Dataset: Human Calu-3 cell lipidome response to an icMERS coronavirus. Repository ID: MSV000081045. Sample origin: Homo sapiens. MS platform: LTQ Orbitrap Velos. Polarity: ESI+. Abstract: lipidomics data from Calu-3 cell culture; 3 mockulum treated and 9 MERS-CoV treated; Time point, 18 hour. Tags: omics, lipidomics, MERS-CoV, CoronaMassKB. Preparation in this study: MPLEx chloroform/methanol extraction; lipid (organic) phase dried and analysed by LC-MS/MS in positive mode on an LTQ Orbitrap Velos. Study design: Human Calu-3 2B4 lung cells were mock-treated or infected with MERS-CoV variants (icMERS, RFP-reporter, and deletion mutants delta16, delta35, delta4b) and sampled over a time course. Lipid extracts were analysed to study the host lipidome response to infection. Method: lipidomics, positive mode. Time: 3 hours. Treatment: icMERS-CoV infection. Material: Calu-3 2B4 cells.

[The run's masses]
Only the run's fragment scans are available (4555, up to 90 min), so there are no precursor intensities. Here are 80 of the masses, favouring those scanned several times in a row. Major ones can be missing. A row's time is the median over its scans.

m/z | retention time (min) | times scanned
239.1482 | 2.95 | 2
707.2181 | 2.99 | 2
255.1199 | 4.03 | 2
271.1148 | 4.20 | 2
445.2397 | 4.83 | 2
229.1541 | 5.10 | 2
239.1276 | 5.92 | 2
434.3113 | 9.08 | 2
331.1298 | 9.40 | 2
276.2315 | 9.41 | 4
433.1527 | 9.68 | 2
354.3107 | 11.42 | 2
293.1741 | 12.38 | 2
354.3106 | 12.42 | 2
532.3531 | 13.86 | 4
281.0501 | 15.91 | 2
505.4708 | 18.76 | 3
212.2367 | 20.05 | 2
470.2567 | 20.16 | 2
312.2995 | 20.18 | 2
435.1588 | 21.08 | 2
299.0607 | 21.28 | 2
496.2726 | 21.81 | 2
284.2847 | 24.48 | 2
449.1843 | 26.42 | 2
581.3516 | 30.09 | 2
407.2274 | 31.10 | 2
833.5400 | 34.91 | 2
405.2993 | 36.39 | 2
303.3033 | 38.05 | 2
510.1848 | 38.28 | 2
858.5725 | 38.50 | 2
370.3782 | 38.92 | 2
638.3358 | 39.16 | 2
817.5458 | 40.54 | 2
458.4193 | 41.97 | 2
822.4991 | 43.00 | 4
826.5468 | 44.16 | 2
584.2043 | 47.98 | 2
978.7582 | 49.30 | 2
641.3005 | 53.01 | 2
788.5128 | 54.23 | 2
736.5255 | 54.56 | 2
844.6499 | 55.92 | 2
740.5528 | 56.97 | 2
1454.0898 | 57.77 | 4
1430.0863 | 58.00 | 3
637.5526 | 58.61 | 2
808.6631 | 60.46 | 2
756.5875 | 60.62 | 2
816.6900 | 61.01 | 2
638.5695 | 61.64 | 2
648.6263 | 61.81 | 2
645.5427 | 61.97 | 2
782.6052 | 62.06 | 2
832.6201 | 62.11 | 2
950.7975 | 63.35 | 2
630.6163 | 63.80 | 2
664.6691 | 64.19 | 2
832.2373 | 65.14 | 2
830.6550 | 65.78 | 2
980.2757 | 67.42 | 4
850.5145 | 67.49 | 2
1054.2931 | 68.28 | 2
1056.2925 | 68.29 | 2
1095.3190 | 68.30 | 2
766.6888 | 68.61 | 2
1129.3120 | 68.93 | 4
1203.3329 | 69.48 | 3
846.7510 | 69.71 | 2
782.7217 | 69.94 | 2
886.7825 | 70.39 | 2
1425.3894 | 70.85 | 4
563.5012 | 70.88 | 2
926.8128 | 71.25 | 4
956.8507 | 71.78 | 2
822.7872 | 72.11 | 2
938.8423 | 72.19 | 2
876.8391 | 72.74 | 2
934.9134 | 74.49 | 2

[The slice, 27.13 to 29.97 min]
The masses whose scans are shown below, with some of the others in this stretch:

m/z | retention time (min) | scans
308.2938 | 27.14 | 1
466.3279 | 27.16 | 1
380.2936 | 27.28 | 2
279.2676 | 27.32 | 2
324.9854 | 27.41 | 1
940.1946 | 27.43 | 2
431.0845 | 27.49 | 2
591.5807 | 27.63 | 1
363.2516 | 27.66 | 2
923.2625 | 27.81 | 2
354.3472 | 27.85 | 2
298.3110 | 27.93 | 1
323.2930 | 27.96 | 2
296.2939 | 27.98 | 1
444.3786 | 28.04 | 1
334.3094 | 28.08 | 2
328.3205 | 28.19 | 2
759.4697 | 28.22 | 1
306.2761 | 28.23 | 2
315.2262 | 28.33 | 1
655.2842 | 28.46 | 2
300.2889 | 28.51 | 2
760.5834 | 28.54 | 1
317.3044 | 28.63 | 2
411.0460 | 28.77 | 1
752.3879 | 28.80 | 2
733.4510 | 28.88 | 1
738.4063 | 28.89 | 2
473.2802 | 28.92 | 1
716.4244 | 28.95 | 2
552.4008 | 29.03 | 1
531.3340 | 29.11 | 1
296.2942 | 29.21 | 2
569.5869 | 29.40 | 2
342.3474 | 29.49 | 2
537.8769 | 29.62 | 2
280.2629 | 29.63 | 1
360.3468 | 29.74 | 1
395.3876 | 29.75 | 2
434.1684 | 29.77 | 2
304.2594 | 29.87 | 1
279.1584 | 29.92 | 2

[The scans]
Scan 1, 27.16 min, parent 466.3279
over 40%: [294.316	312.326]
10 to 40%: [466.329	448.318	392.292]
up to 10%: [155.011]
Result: Likely formula C23H48NO6P ([M+H]+, ion C23H49NO6P+). Likely class: Glycerophospholipids.
Peak assignments: m/z 466.329 C23H49NO6P+ precursor; m/z 448.318 C23H47NO5P+ loss of H2O; m/z 392.292 C20H43NO4P+ loss of C3H6O2; m/z 312.326 C20H42NO+; m/z 294.316 C20H40N+

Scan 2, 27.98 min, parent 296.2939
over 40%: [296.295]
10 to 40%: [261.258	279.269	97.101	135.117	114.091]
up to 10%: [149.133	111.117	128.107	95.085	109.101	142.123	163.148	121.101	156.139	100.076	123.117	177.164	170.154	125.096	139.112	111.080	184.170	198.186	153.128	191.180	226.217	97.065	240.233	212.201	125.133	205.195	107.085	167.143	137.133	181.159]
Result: Composition C19H38NO+; not identified further. Likely class: Fatty Acyls.
Peak assignments: m/z 296.295 C19H38NO+ precursor; m/z 279.269 C19H35O+ loss of NH3; m/z 261.258 C19H33+ loss of H2O + NH3; m/z 240.233 C15H30NO+ loss of C4H8; m/z 226.217 C14H28NO+ loss of C5H10; m/z 212.201 C13H26NO+ loss of C6H12; m/z 198.186 C12H24NO+ loss of C7H14; m/z 184.170 C11H22NO+; m/z 181.159 C12H21O+; m/z 170.154 C10H20NO+; m/z 167.143 C11H19O+; m/z 156.139 C9H18NO+; m/z 153.128 C10H17O+; m/z 149.133 C11H17+; m/z 142.123 C8H16NO+; m/z 139.112 C9H15O+; m/z 137.133 C10H17+; m/z 135.117 C10H15+; m/z 128.107 C7H14NO+; m/z 125.133 C9H17+; m/z 125.096 C8H13O+; m/z 123.117 C9H15+; m/z 121.101 C9H13+; m/z 114.091 C6H12NO+; m/z 111.117 C8H15+; m/z 111.080 C7H11O+; m/z 109.101 C8H13+; m/z 107.085 C8H11+; m/z 100.076 C5H10NO+; m/z 97.101 C7H13+; m/z 97.065 C6H9O+; m/z 95.085 C7H11+

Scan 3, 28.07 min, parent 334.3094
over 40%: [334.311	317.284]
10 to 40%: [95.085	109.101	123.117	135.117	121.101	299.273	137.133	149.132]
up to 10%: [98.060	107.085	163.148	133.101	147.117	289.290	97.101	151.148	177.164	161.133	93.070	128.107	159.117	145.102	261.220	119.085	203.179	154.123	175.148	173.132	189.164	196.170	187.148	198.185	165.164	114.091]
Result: Composition C22H40NO+; not identified further.
Peak assignments: m/z 334.311 C22H40NO+ precursor; m/z 317.284 C22H37O+ loss of NH3; m/z 299.273 C22H35+ loss of H2O + NH3; m/z 289.290 C21H37+ loss of CH3NO; m/z 261.220 C18H29O+ loss of C4H11N; m/z 203.179 C15H23+; m/z 198.185 C12H24NO+; m/z 196.170 C12H22NO+; m/z 189.164 C14H21+; m/z 177.164 C13H21+; m/z 175.148 C13H19+; m/z 173.132 C13H17+; m/z 165.164 C12H21+; m/z 163.148 C12H19+; m/z 161.133 C12H17+; m/z 159.117 C12H15+; m/z 154.123 C9H16NO+; m/z 151.148 C11H19+; m/z 149.132 C11H17+; m/z 147.117 C11H15+; m/z 145.102 C11H13+; m/z 137.133 C10H17+; m/z 135.117 C10H15+; m/z 133.101 C10H13+; m/z 128.107 C7H14NO+; m/z 123.117 C9H15+; m/z 121.101 C9H13+; m/z 119.085 C9H11+; m/z 114.091 C6H12NO+; m/z 109.101 C8H13+; m/z 107.085 C8H11+; m/z 98.060 C5H8NO+; m/z 97.101 C7H13+; m/z 95.085 C7H11+; m/z 93.070 C7H9+

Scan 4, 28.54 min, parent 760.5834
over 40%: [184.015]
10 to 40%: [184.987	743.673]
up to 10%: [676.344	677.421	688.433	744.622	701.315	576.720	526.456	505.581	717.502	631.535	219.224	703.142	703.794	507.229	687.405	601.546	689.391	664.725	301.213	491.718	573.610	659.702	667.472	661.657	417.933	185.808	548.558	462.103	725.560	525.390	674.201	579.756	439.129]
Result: Composition C42H83NO8P+; not identified further. Likely class: Glycerophospholipids.
Peak assignments: m/z 184.987 C6H4NO4P+•

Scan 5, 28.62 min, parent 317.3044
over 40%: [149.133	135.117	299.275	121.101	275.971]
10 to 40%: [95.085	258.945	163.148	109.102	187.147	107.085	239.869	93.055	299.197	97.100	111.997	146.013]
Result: A weak lead: MG O-16:0, C19H40O3, [M+H]+.
Peak assignments: m/z 163.148 C12H19+; m/z 149.133 C11H17+; m/z 135.117 C10H15+; m/z 121.101 C9H13+; m/z 109.102 C8H13+; m/z 107.085 C8H11+; m/z 95.085 C7H11+; m/z 93.055 C3H9O3+

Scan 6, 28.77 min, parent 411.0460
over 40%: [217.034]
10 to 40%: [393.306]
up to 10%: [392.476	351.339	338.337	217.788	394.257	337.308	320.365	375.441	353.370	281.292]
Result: Tentative formulas, best first: C22H12NaO7+, score 0.11.

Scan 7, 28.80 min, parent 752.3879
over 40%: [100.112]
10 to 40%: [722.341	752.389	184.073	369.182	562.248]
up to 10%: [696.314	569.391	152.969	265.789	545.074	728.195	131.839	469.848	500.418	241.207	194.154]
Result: By mass alone: 100.112 C6H14N+. Tentative formulas, best first: C40H60NNaO9P+, score 0.19.

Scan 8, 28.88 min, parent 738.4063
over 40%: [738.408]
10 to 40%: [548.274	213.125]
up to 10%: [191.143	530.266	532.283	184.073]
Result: Tentative formulas, best first: C42H57N3NaO7+, score 0.17.

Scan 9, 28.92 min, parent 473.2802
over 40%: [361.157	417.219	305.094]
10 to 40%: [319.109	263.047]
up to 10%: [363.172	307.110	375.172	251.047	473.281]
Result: Likely formula C28H41O4P ([M+H]+, ion C28H42O4P+). Likely class: Organic phosphoric acids and derivatives.
Structure candidates for C28H41O4P [M+H]+, most likely first: CC(C)(C)c1cc2c(c(C(C)(C)C)c1)OP(=O)(O)Oc1c-2cc(C(C)(C)C)cc1C(C)(C)C (49%); CCCc1cc2c(c(C(C)(C)C)c1)OP(=O)(O)Oc1c(cc(CCC)cc1C(C)(C)C)CC2 (3%); other (48%)
Peak assignments: m/z 473.281 C28H42O4P+ precursor; m/z 417.219 C24H34O4P+ loss of C4H8; m/z 363.172 C20H28O4P+; m/z 361.157 C20H26O4P+; m/z 319.109 C17H20O4P+; m/z 307.110 C16H20O4P+; m/z 305.094 C16H18O4P+; m/z 263.047 C13H12O4P+

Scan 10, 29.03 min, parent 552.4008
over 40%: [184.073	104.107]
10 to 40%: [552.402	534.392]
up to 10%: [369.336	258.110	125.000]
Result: Level 3: LPC 20:0 | C28H58NO7P | [M+H]+. The spectrum gives chain length, not branching or attachment site.
Peak assignments: m/z 552.402 C28H59NO7P+ precursor; m/z 534.392 C28H57NO6P+ loss of H2O; m/z 184.073 C5H15NO4P+; m/z 104.107 C5H14NO+

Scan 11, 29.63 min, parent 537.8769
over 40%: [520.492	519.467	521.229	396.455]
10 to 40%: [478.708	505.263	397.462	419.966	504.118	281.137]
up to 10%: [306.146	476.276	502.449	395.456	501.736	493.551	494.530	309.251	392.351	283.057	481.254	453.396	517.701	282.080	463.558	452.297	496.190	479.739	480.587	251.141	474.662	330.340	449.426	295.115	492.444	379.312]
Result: Reads as inorganic or metal-containing ion. A better scan would help confirm this.

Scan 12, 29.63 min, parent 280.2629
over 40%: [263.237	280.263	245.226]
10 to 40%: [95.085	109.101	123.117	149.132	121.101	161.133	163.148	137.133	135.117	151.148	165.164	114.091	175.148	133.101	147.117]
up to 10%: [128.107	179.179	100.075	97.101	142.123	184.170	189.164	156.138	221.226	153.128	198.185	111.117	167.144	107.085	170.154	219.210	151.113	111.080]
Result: Probably FA 18:2 amide, C18H33NO, as [M+H]+.
Peak assignments: m/z 280.263 C18H34NO+ precursor; m/z 263.237 C18H31O+ loss of NH3; m/z 245.226 C18H29+ loss of H2O + NH3; m/z 221.226 C16H29+ loss of C2H5NO; m/z 219.210 C16H27+ loss of C2H7NO; m/z 198.185 C12H24NO+ loss of C6H10; m/z 184.170 C11H22NO+ loss of C7H12; m/z 179.179 C13H23+; m/z 170.154 C10H20NO+; m/z 167.144 C11H19O+; m/z 165.164 C12H21+; m/z 163.148 C12H19+; m/z 156.138 C9H18NO+; m/z 153.128 C10H17O+; m/z 151.148 C11H19+; m/z 151.113 C10H15O+; m/z 149.132 C11H17+; m/z 147.117 C11H15+; m/z 142.123 C8H16NO+; m/z 137.133 C10H17+; m/z 135.117 C10H15+; m/z 133.101 C10H13+; m/z 128.107 C7H14NO+; m/z 123.117 C9H15+; m/z 121.101 C9H13+; m/z 114.091 C6H12NO+; m/z 111.117 C8H15+; m/z 111.080 C7H11O+; m/z 109.101 C8H13+; m/z 107.085 C8H11+; m/z 100.075 C5H10NO+; m/z 97.101 C7H13+; m/z 95.085 C7H11+

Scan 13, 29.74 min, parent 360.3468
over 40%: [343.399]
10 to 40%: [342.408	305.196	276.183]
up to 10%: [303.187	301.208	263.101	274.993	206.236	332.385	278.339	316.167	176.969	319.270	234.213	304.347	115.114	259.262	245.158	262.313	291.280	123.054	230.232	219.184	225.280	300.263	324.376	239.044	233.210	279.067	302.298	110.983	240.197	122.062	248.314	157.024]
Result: Best ion formula, uncertain: C21H46NO3+. A better scan would help confirm this. Some main peaks are unassigned, so the spectrum may be mixed.

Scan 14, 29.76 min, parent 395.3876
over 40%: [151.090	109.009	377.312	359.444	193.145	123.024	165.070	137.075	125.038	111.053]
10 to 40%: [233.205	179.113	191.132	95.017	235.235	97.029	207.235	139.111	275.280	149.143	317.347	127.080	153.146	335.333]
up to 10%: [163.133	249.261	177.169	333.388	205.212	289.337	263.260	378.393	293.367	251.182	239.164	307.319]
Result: Best ion formula, uncertain: C26H51O2+. A better scan would help confirm this. Some main peaks are unassigned, so the spectrum may be mixed.

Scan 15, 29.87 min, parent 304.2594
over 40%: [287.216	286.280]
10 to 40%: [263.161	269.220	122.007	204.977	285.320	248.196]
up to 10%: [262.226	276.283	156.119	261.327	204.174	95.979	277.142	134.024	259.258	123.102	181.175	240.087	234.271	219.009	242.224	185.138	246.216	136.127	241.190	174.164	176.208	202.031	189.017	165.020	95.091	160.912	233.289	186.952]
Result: Best ion formula, uncertain: C18H35NNaO+. Another ion of the same compound would help confirm this. Some main peaks are unassigned, so the spectrum may be mixed.

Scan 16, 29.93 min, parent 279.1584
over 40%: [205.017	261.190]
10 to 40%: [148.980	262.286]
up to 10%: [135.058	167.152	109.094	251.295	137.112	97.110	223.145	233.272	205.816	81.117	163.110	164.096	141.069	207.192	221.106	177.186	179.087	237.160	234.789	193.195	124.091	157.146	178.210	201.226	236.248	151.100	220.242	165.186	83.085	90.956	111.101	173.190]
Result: Composition C16H23O4+; not identified further. A better scan would help confirm this. Some main peaks are unassigned, so the spectrum may be mixed.

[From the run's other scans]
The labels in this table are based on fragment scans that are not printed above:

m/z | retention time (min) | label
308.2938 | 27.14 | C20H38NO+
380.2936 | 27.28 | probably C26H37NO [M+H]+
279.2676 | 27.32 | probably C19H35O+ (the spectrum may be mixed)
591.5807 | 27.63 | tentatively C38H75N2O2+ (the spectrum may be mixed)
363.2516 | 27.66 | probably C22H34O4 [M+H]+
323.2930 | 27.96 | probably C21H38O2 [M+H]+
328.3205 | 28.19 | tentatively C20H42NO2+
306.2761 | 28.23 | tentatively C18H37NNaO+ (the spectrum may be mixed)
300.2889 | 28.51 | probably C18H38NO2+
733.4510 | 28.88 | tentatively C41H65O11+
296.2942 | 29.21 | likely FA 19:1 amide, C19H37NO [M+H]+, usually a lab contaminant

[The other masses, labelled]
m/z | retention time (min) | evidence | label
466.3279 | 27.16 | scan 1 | probably C23H48NO6P [M+H]+
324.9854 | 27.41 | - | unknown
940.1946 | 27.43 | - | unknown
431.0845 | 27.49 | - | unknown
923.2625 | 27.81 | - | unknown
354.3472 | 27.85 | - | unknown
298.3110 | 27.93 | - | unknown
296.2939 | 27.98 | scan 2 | C19H38NO+
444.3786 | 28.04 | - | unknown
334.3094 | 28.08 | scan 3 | C22H40NO+
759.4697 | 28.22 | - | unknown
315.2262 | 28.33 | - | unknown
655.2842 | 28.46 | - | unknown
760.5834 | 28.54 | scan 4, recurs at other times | C42H83NO8P+ (perhaps background, or a peak's tail)
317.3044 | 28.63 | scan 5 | tentatively MG O-16:0, C19H40O3 [M+H]+
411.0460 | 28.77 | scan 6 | unknown
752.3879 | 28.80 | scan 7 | unknown
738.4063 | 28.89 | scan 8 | unknown
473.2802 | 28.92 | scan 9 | probably C28H41O4P [M+H]+
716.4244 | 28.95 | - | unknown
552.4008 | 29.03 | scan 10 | LPC 20:0, C28H58NO7P [M+H]+
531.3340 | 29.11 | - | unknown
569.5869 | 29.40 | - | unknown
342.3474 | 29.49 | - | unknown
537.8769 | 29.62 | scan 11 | probably an inorganic or metal-containing ion
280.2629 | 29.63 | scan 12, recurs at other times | likely FA 18:2 amide, C18H33NO [M+H]+ (perhaps background, or a peak's tail)
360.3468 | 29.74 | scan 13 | tentatively C21H46NO3+ (the spectrum may be mixed)
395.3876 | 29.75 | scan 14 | tentatively C26H51O2+ (the spectrum may be mixed)
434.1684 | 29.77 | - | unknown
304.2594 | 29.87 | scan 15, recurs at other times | tentatively C18H35NNaO+ (the spectrum may be mixed) (perhaps background, or a peak's tail)
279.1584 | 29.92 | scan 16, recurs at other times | probably C16H23O4+ (the spectrum may be mixed) (perhaps background, or a peak's tail)